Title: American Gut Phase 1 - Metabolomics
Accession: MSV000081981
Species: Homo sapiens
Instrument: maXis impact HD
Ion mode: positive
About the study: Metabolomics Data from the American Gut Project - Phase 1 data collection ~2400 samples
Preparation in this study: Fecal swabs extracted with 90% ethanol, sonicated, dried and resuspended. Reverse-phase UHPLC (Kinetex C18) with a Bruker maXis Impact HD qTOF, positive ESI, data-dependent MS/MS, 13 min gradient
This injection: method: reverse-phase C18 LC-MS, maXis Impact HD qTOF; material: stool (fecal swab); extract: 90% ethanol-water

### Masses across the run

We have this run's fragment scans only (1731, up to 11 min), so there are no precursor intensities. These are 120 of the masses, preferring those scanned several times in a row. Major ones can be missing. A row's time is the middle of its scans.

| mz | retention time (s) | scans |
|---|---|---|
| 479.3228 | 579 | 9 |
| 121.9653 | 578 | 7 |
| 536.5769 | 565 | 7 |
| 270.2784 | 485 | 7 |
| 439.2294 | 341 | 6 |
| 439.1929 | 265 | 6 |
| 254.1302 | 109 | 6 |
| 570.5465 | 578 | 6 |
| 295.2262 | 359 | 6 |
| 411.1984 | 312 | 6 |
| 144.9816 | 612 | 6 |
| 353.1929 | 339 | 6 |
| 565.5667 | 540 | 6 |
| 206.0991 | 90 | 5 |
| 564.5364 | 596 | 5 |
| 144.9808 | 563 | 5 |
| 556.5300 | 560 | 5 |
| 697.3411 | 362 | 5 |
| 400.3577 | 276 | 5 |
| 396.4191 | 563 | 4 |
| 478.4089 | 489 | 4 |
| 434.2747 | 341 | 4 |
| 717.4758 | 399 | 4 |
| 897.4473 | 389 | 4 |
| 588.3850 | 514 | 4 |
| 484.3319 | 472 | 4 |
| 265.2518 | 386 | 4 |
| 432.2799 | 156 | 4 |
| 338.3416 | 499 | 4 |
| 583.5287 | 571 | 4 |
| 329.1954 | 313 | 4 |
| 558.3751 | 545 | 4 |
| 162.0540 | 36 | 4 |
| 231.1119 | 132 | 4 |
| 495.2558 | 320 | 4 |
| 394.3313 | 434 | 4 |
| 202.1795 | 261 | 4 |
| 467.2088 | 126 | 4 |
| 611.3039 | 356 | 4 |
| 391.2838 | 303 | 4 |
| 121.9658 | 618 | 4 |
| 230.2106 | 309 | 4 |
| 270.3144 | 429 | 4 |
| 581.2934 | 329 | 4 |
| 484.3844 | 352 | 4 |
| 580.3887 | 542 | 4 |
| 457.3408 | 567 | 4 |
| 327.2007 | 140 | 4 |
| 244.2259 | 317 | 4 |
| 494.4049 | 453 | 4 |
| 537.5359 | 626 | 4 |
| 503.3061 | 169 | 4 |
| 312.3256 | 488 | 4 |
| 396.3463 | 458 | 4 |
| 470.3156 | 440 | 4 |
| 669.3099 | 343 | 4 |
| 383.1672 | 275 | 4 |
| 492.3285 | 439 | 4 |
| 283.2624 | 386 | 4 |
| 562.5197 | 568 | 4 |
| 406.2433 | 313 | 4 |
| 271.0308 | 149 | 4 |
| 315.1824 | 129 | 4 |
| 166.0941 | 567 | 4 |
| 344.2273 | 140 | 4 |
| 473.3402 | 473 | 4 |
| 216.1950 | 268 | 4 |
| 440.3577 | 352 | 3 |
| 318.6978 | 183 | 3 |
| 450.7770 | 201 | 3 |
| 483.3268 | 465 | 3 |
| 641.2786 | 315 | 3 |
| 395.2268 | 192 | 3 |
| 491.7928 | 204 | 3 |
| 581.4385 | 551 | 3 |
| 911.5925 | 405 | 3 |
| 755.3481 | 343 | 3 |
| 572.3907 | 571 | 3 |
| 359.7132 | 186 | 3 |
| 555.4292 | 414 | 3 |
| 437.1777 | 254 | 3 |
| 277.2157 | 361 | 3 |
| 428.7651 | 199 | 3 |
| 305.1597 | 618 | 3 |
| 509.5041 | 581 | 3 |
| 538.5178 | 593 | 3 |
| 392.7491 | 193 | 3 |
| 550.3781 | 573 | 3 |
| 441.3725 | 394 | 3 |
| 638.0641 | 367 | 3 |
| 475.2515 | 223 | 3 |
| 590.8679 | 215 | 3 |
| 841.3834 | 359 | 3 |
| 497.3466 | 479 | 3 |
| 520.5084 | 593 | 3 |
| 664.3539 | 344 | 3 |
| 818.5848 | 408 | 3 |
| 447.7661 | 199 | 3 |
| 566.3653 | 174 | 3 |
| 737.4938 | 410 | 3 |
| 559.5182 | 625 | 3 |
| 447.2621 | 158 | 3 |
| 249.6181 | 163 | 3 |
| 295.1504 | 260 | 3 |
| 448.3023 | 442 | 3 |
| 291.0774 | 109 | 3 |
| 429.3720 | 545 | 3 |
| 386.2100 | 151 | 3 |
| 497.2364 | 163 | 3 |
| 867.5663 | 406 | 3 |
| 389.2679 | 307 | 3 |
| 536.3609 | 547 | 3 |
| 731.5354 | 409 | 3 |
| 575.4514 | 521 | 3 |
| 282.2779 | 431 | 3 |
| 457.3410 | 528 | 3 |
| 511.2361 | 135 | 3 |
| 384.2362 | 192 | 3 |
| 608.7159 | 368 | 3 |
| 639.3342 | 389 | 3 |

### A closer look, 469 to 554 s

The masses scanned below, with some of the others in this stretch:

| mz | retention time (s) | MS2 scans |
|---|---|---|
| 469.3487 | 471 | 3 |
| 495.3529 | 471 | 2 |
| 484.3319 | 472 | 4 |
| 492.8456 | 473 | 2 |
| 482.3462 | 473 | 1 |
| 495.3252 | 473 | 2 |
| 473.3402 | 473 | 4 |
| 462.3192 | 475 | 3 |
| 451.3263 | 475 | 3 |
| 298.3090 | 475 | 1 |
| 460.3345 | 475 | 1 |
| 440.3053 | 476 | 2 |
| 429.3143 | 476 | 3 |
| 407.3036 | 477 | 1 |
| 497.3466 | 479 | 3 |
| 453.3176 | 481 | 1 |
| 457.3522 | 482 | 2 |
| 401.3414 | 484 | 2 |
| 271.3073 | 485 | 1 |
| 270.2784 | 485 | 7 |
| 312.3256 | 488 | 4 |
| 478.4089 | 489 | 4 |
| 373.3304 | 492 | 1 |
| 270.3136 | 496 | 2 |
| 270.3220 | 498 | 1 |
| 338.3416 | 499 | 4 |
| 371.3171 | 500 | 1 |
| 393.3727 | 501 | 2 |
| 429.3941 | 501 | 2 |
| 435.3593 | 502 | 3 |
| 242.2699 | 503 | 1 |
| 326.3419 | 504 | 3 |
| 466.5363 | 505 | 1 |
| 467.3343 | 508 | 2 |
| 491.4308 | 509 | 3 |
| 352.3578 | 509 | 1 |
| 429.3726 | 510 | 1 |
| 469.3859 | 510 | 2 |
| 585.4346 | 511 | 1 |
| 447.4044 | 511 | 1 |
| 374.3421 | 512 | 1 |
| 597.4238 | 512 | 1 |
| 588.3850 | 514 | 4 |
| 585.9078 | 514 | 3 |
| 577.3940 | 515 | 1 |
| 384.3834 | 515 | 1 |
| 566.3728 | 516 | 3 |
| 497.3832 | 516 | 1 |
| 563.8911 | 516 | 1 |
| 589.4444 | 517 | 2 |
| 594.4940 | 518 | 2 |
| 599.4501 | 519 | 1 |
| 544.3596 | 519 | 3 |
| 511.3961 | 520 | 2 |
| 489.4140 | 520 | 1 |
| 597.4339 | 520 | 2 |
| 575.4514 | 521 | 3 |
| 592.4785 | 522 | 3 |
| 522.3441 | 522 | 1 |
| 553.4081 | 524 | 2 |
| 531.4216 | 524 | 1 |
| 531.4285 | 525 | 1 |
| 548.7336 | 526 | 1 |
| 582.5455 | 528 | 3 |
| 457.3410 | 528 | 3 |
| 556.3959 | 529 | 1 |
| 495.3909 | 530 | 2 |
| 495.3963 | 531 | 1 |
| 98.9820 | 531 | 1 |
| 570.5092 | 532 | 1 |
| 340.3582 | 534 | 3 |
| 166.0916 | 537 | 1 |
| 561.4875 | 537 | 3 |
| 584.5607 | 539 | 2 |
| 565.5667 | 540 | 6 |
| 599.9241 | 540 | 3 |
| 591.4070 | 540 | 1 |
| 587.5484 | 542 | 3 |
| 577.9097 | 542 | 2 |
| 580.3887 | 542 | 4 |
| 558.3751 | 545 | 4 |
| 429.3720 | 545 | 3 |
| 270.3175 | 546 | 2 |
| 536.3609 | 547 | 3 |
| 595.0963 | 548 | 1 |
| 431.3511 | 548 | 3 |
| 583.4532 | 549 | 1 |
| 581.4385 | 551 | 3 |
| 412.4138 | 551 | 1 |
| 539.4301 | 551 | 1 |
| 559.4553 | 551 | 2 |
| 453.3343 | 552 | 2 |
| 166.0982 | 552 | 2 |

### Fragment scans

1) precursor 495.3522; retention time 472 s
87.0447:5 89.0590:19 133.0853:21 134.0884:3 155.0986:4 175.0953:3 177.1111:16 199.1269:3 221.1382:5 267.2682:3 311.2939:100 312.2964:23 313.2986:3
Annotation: Tentative composition C24H52N2O6P+. This scan alone may not settle the call. (p = 0.69).
Peak formulas, by exact mass:
- 311.2939: C20H39O2+

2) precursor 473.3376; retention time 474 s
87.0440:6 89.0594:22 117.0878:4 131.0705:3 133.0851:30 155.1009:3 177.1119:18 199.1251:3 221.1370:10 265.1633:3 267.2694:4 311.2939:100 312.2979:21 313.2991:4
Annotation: [M+Na]+ of C31H46O2; a weak lead is Phylloquinone, CC(=CCC1=C(C)C(=O)c2ccccc2C1=O)CCCC(C)CCCC(C)CCCC(C)C or something close to it. This scan alone may not settle the call. (p = 0.53).
Peak formulas, by exact mass:
- 87.0440: C4H7O2+
- 311.2939: C20H39O2+

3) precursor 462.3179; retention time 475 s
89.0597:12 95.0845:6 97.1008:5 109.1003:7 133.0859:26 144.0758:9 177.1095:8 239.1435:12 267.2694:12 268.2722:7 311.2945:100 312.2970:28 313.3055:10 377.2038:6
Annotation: Tentative composition C27H44NO5+. This scan alone may not settle the call. (p = 0.80).
Structure candidates for C27H40O5 [M+NH4]+, most likely first:
- Nummularogenin, CC1CCC2(OC1)OC1CC3C4CCC5CC(O)C(=O)CC5(C)C4CC(=O)C3(C)C1C2C (0.07)
- CC1CCC2(OC1)OC1CC3C4CCC5CC(O)CCC5(C)C4C(=O)C(=O)C3(C)C1C2C (0.06)
- Kammogenin, CC1CCC2(OC1)OC1CC3C4CC=C5CC(O)C(O)CC5(C)C4CC(=O)C3(C)C1C2C (0.05)
- CC1COC2(OC3CC4C5CCC6CC(O)CCC6(C)C5CC(=O)C4(C)C3C2C)C(=O)C1 (0.03)
- other (0.79)
Peak formulas, by exact mass:
- 95.0845: C7H11+
- 97.1008: C7H13+
- 109.1003: C8H13+
- 311.2945: C20H39O2+

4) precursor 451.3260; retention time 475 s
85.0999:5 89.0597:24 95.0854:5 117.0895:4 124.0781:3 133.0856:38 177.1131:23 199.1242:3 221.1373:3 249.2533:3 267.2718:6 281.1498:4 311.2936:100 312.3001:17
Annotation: Candidate ion formulas, none certain: C23H47O8+, score 0.54. Top candidate: [M+H]+ of C23H46O8. Under C23H47O8+: assigned ions: 311.2936 C20H39O2+, 133.0856 C6H13O3+, 95.0854 C7H11+, 89.0597 C4H9O2+, 85.0999 C6H13+. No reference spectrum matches.

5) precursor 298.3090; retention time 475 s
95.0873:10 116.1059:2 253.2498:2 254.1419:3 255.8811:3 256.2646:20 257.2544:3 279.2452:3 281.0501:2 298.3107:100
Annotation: The ion is C19H40NO+. This scan alone may not settle the call.

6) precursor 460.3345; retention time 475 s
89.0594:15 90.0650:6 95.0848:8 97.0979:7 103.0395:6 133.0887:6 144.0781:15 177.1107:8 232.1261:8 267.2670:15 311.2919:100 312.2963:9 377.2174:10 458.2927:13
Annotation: Fragments with one fitting formula: 95.0848 C7H11+, 89.0594 C4H9O2+. No formula scored well. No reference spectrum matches.

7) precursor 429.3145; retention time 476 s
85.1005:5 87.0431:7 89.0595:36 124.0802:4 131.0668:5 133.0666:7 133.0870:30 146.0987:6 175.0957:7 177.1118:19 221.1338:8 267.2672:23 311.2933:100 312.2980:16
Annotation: Fragments with one fitting formula: 89.0595 C4H9O2+, 87.0431 C4H7O2+, 85.1005 C6H13+. Possible markers: 89.0595 (polyethylene glycol unit). No formula scored well. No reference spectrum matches.

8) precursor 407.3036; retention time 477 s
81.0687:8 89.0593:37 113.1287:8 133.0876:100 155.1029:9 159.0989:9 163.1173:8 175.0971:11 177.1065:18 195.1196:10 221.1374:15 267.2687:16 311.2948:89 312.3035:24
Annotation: Fragments with one fitting formula: 89.0593 C4H9O2+, 81.0687 C6H9+. Possible markers: 89.0593 (polyethylene glycol unit). No formula scored well. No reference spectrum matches.

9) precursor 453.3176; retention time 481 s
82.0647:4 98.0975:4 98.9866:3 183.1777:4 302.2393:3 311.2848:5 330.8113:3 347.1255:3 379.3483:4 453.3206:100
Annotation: Tentative composition C26H45O6+. This scan alone may not settle the call.

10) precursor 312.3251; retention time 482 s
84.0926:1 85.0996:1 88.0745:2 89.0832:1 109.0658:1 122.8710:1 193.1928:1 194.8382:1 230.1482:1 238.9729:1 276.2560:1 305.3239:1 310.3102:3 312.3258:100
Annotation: Tentative composition C20H42NO+.

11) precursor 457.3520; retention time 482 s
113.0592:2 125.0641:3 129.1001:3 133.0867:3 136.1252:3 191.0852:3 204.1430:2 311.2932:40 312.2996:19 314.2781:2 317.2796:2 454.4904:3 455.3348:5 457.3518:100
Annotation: Tentative composition C26H49O6+. (p = 0.61).
Structure candidates for C26H48O6 [M+H]+, most likely first:
- 6-(2-octadecanoyloxyethoxy)-6-oxohexanoic acid, CCCCCCCCCCCCCCCCCC(=O)OCCOC(=O)CCCCC(=O)O (0.46)
- other (0.54)
Peak formulas, by exact mass:
- 113.0592: C6H9O2+
- 311.2932: C20H39O2+
- 457.3518: C26H49O6+ precursor

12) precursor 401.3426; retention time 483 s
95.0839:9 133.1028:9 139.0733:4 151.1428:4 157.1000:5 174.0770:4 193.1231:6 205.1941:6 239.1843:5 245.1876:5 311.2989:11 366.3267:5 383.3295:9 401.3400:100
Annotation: Tentative composition C27H45O2+.

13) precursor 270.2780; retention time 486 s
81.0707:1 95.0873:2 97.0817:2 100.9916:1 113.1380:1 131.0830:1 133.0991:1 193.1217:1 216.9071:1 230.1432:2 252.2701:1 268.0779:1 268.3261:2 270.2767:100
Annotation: Tentative composition C17H36NO+. This scan alone may not settle the call.

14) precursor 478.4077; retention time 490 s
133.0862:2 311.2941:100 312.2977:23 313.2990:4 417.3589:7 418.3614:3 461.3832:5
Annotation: The ion is C26H56NO6+. Much of the strong signal is not assigned to this ion.

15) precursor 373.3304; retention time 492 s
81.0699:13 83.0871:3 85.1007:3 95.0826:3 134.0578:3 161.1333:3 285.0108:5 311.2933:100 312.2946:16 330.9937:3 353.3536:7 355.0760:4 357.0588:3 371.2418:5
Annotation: Likely formula C22H44O4 ([M+H]+, ion C22H45O4+). This scan alone may not settle the call. (p = 0.71).
Structure candidates for C22H44O4 [M+H]+, most likely first:
- 2-(2-hydroxyethoxy)ethyl octadecanoate, CCCCCCCCCCCCCCCCCC(=O)OCCOCCO (0.32)
- 2-(2-hydroxyethoxy)ethyl 16-methylheptadecanoate, CC(C)CCCCCCCCCCCCCCC(=O)OCCOCCO (0.08)
- 2-(2-hydroxyethoxy)ethyl 2-octyldecanoate, CCCCCCCCC(CCCCCCCC)C(=O)OCCOCCO (0.06)
- other (0.54)
Peak formulas, by exact mass:
- 81.0699: C6H9+
- 311.2933: C20H39O2+ loss of C2H6O2

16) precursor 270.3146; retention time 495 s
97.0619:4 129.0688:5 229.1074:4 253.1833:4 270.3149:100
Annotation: Tentative composition C18H40N+. This scan alone may not settle the call.

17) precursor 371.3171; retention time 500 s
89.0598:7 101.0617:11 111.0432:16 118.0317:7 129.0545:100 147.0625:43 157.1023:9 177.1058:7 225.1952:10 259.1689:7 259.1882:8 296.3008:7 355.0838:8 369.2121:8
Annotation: The ion is C22H43O4+. This scan alone may not settle the call. (p = 0.95).
Peak formulas, by exact mass:
- 111.0432: C6H7O2+
- 129.0545: C6H9O3+
- 259.1882: C14H27O4+

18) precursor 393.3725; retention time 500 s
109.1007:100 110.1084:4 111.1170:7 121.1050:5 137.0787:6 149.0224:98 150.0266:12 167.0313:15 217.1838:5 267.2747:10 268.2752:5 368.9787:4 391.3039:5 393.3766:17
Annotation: Tentative composition C26H49O2+. This scan alone may not settle the call.

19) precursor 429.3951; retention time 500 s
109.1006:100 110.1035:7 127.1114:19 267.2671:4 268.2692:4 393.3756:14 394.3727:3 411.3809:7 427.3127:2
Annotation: The ion is C26H53O4+. This scan alone may not settle the call. (p = 0.91).
Peak formulas, by exact mass:
- 109.1006: C8H13+
- 127.1114: C8H15O+
- 267.2671: C18H35O+
- 411.3809: C26H51O3+ loss of H2O

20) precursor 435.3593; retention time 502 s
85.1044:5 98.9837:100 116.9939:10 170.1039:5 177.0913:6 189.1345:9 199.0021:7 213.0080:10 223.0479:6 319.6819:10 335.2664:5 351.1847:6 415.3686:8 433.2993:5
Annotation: [M+H]+ of C24H51O4P; best candidate, uncertain: Tris(2-ethylhexyl)phosphate, CCCCC(CC)COP(=O)(OCC(CC)CCCC)OCC(CC)CCCC. This scan alone may not settle the call. (p = 0.54).
Structure candidates for C24H51O4P [M+H]+, most likely first:
- Tris(2-ethylhexyl)phosphate, CCCCC(CC)COP(=O)(OCC(CC)CCCC)OCC(CC)CCCC (0.54)
- other (0.46)
Peak formulas, by exact mass:
- 98.9837: H4O4P+

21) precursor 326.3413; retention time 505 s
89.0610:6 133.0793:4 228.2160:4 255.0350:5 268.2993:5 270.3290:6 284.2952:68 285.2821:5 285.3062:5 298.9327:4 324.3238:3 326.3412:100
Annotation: The ion is C21H44NO+. This scan alone may not settle the call. (p = 0.96).
Structure candidates for C21H43NO [M+H]+, most likely first:
- N-propyloctadecanamide, CCCCCCCCCCCCCCCCCC(=O)NCCC (0.13)
- other (0.87)
Peak formulas, by exact mass:
- 268.2993: C18H38N+ loss of C3H6O
- 284.2952: C18H38NO+ loss of C3H6
- 326.3412: C21H44NO+ precursor

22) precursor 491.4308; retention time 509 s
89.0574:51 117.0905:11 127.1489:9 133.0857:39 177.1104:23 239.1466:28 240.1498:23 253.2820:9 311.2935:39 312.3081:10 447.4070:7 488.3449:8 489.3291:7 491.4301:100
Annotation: The ion is C28H59O6+. This scan alone may not settle the call.

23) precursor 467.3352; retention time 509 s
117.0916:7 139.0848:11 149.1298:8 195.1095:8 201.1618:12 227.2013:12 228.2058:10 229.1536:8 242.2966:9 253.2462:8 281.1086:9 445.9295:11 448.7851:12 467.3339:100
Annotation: Tentative composition C25H48NaO6+. Another ion of the same compound would help confirm this.

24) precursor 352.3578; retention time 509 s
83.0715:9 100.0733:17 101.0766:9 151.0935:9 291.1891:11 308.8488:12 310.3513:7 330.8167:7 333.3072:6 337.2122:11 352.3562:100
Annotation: Tentative composition C23H46NO+. This scan alone may not settle the call.

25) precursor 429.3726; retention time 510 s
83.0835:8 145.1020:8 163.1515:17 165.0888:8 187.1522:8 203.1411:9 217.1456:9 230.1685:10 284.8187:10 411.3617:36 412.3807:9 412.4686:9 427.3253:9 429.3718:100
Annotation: The ion is C29H49O2+.

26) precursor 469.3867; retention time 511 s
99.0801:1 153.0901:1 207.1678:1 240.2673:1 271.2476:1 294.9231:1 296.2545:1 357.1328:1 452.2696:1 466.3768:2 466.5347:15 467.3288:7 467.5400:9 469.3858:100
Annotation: Tentative composition C26H54NaO5+. Another ion of the same compound would help confirm this.

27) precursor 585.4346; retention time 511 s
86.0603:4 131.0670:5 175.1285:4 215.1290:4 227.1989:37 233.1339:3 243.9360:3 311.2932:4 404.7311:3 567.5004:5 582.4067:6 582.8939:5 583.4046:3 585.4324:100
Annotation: Tentative composition C31H62NaO8+. This scan alone may not settle the call. (p = 0.79).
Peak formulas, by exact mass:
- 227.1989: C14H27O2+
- 311.2932: C20H39O2+
- 585.4324: C31H62NaO8+ precursor

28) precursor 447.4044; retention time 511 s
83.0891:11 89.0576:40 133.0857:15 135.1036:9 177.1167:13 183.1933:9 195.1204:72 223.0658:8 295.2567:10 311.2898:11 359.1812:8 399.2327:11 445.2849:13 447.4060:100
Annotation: Fragments with one fitting formula: 133.0857 C6H13O3+. Possible markers: 133.0857 (polyethylene glycol unit). No formula scored well. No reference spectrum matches.

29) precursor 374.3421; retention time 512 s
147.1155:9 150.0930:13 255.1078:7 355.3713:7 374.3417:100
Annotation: Tentative composition C25H44NO+.

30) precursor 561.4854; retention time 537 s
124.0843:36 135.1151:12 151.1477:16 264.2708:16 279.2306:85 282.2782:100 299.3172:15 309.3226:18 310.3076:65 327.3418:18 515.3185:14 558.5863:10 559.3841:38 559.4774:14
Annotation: Tentative composition C36H65O4+. Much of the strong signal is not assigned to this ion.

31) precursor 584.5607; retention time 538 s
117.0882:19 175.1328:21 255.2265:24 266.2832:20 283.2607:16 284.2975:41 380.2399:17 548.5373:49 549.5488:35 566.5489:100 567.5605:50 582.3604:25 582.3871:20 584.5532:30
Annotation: Likely formula C36H73NO4 ([M+H]+, ion C36H74NO4+).

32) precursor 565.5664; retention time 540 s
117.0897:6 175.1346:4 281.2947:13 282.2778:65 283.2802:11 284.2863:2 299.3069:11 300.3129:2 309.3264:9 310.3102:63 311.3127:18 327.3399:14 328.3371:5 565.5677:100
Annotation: [M+H]+ of C36H72N2O2; probably N-[2-(hexadecanoylamino)ethyl]octadecanamide, CCCCCCCCCCCCCCCCCC(=O)NCCNC(=O)CCCCCCCCCCCCCCC or a near isomer. (p = 0.72).
Peak formulas, by exact mass:
- 117.0897: C6H13O2+
- 281.2947: C18H37N2+
- 282.2778: C18H36NO+
- 309.3264: C20H41N2+
- 310.3102: C20H40NO+
- 565.5677: C36H73N2O2+ precursor

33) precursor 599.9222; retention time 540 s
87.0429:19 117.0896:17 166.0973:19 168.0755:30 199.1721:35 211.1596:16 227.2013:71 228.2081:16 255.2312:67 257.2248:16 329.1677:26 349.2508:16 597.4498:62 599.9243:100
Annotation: Fragments with one fitting formula: 168.0755 C7H10N3O2+, 87.0429 C4H7O2+. No formula scored well. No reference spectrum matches.

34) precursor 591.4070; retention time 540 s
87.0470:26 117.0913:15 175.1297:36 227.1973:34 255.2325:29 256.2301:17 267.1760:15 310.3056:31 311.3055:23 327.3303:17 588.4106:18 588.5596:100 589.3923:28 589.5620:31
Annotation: Fragments with one fitting formula: 117.0913 C6H13O2+. No formula scored well. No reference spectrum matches.

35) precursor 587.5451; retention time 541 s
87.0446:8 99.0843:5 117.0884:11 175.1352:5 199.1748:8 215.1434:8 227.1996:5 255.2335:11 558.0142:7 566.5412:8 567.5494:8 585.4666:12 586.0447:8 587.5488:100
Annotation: Appears at about the same time as scan 32, and the two masses fit one molecule, C36H72N2O2, as [M+H]+ there and [M+Na]+ here. That would make the ion C36H72N2NaO2+.

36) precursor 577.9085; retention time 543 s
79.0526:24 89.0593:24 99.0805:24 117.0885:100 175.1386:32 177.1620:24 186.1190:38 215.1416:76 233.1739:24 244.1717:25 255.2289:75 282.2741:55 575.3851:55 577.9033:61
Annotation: Fragments with one fitting formula: 99.0805 C6H11O+, 89.0593 C4H9O2+. Possible markers: 89.0593 (polyethylene glycol unit). No formula scored well. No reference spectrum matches.

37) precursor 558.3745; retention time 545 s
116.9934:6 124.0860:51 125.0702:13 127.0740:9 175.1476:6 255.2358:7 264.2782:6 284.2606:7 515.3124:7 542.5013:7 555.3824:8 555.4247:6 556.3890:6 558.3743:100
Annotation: Fragments with one fitting formula: 124.0860 C6H10N3+. No formula scored well. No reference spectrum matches.

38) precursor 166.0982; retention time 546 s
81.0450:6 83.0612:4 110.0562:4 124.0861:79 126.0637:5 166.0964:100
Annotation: Likely formula C8H11N3O ([M+H]+, ion C8H12N3O+). This scan alone may not settle the call. (p = 0.76).
Peak formulas, by exact mass:
- 81.0450: C4H5N2+ loss of C4H7NO
- 124.0861: C6H10N3+ loss of C2H2O
- 166.0964: C8H12N3O+ precursor

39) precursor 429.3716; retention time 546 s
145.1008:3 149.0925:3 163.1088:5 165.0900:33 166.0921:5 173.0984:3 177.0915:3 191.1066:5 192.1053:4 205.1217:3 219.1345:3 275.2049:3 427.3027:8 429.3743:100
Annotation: Candidate ion formulas, none certain: C29H49O2+, score 0.80. Under C29H49O2+: fragments: 205.1217 C13H17O2+, 191.1066 C12H15O2+, 165.0900 C10H13O2+, 145.1008 C11H13+. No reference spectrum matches.

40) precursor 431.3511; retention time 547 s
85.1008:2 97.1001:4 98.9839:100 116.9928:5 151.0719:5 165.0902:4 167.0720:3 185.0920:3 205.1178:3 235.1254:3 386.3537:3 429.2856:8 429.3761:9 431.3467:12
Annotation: Tentative composition C28H47O3+. This scan alone may not settle the call. Much of the strong signal is not assigned to this ion.

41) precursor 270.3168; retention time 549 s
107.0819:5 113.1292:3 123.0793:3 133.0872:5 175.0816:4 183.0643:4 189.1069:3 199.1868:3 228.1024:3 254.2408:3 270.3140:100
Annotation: Tentative composition C18H40N+. This scan alone may not settle the call.

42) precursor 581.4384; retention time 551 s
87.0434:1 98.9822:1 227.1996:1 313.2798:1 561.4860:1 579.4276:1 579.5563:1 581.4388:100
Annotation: Tentative composition C32H62NaO7+. Another ion of the same compound would help confirm this.

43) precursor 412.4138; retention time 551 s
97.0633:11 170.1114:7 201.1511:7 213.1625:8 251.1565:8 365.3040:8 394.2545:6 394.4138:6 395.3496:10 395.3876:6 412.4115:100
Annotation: Tentative composition C26H54NO2+. This scan alone may not settle the call.

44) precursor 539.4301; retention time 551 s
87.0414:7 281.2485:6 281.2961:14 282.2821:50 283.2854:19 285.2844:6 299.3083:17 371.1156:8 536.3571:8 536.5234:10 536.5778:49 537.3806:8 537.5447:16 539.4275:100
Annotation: Tentative composition C32H59O6+. This spectrum alone may not be enough to confirm it. Much of the strong signal is not assigned to this ion.

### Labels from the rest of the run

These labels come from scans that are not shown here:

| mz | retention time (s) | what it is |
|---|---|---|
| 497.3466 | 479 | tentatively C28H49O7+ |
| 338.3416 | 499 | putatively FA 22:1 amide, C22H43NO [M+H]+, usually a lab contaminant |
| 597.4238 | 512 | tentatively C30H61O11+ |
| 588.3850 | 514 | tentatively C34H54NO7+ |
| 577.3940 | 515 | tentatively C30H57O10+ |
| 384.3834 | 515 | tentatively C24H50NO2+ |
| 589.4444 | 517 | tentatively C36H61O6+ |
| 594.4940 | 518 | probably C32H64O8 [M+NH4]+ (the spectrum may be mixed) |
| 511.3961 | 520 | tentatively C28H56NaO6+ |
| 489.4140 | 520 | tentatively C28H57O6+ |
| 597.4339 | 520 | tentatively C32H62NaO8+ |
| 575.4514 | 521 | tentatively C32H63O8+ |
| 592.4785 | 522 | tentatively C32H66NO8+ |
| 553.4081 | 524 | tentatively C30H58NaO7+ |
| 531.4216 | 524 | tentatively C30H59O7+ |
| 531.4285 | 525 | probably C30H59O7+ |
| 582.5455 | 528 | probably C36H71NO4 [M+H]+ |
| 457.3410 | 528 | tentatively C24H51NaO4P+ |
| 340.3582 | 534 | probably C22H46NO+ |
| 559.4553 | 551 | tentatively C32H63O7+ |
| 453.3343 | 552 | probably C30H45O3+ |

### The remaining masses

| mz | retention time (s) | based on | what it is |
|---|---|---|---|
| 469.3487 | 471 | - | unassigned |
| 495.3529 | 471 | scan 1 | tentatively C24H52N2O6P+ |
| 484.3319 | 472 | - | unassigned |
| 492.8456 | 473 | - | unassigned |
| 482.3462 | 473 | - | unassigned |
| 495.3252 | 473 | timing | probably [M+2Na-H]+ of the molecule that gives 473.3402 (tentatively Phylloquinone or an isomer), though it lies in a PEG-type series |
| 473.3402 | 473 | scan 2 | tentatively Phylloquinone or an isomer, C31H46O2 [M+Na]+, though it lies in a PEG-type series |
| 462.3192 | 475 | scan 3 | tentatively C27H44NO5+ |
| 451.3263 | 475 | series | likely an ethoxylated polymer, one of a series with steps of C2H4O |
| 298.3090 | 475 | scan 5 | probably C19H40NO+ |
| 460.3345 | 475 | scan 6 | unassigned |
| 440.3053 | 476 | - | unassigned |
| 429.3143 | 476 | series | likely an ethoxylated polymer, one of a series with steps of C2H4O |
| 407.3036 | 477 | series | likely an ethoxylated polymer, one of a series with steps of C2H4O |
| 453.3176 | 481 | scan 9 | tentatively C26H45O6+ |
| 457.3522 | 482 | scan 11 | tentatively C26H49O6+ |
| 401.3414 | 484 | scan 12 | tentatively C27H45O2+ |
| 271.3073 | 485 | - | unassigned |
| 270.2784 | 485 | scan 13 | tentatively C17H36NO+ |
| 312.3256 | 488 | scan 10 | tentatively C20H42NO+ |
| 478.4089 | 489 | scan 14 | probably C26H56NO6+ (the spectrum may be mixed) |
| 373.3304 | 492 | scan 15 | probably C22H44O4 [M+H]+ |
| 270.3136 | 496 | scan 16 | tentatively C18H40N+ |
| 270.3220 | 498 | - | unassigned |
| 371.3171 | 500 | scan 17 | probably C22H43O4+ |
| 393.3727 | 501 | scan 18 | tentatively C26H49O2+ |
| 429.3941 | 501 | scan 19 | probably C26H53O4+ |
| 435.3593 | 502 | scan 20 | tentatively Tris(2-ethylhexyl)phosphate, C24H51O4P [M+H]+, usually a lab contaminant |
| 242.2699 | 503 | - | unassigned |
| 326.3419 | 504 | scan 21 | probably C21H44NO+ |
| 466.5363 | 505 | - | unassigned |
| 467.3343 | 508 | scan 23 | tentatively C25H48NaO6+ |
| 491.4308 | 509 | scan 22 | probably C28H59O6+ |
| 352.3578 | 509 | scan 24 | tentatively C23H46NO+ |
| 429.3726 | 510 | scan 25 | probably C29H49O2+ |
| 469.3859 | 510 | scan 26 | tentatively C26H54NaO5+ |
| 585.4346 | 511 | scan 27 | tentatively C31H62NaO8+ |
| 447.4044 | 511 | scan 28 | unassigned |
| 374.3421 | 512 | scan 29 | tentatively C25H44NO+ |
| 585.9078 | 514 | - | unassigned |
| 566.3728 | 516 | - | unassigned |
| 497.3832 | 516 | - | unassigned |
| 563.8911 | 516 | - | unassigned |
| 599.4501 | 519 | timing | probably [M+Na]+ of the molecule that gives 594.4940 (C32H64O8) |
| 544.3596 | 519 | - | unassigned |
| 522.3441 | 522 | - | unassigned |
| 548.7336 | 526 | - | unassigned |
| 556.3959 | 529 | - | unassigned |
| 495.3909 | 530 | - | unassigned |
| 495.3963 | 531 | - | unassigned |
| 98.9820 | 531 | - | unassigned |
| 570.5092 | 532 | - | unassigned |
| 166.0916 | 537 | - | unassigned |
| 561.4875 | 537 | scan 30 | tentatively C36H65O4+ (the spectrum may be mixed) |
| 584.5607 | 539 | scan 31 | probably C36H73NO4 [M+H]+ |
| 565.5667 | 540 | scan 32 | likely N-[2-(hexadecanoylamino)ethyl]octadecanamide or an isomer, C36H72N2O2 [M+H]+, usually a lab contaminant |
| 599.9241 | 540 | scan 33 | unassigned |
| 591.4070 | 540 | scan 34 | unassigned |
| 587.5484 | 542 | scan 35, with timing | probably [M+Na]+ of the molecule that gives 565.5667 (likely N-[2-(hexadecanoylamino)ethyl]octadecanamide or an isomer), usually a lab contaminant |
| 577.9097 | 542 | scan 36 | unassigned |
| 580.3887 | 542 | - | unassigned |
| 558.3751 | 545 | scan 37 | unassigned |
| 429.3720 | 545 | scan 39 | unassigned |
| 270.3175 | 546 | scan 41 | tentatively C18H40N+ |
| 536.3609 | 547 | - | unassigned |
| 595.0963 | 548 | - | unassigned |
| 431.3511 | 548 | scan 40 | tentatively C28H47O3+ (the spectrum may be mixed) |
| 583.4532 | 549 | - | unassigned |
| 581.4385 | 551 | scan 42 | tentatively C32H62NaO7+ |
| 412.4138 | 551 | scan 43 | tentatively C26H54NO2+ |
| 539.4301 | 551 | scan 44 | tentatively C32H59O6+ (the spectrum may be mixed) |
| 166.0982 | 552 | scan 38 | probably C8H11N3O [M+H]+ |

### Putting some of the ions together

- At 473 s, 2 masses probably come from one molecule, tentatively Phylloquinone or an isomer (C31H46O2), though it lies in a PEG-type series: 473.3402 [M+Na]+ and 495.3252 [M+2Na-H]+.
- At 518 s, 2 masses probably come from one molecule, C32H64O8: 594.4940 [M+NH4]+ and 599.4501 [M+Na]+.
- At 540 s, 2 masses probably come from one molecule, likely N-[2-(hexadecanoylamino)ethyl]octadecanamide or an isomer (C36H72N2O2), usually a lab contaminant: 565.5667 [M+H]+ and 587.5484 [M+Na]+.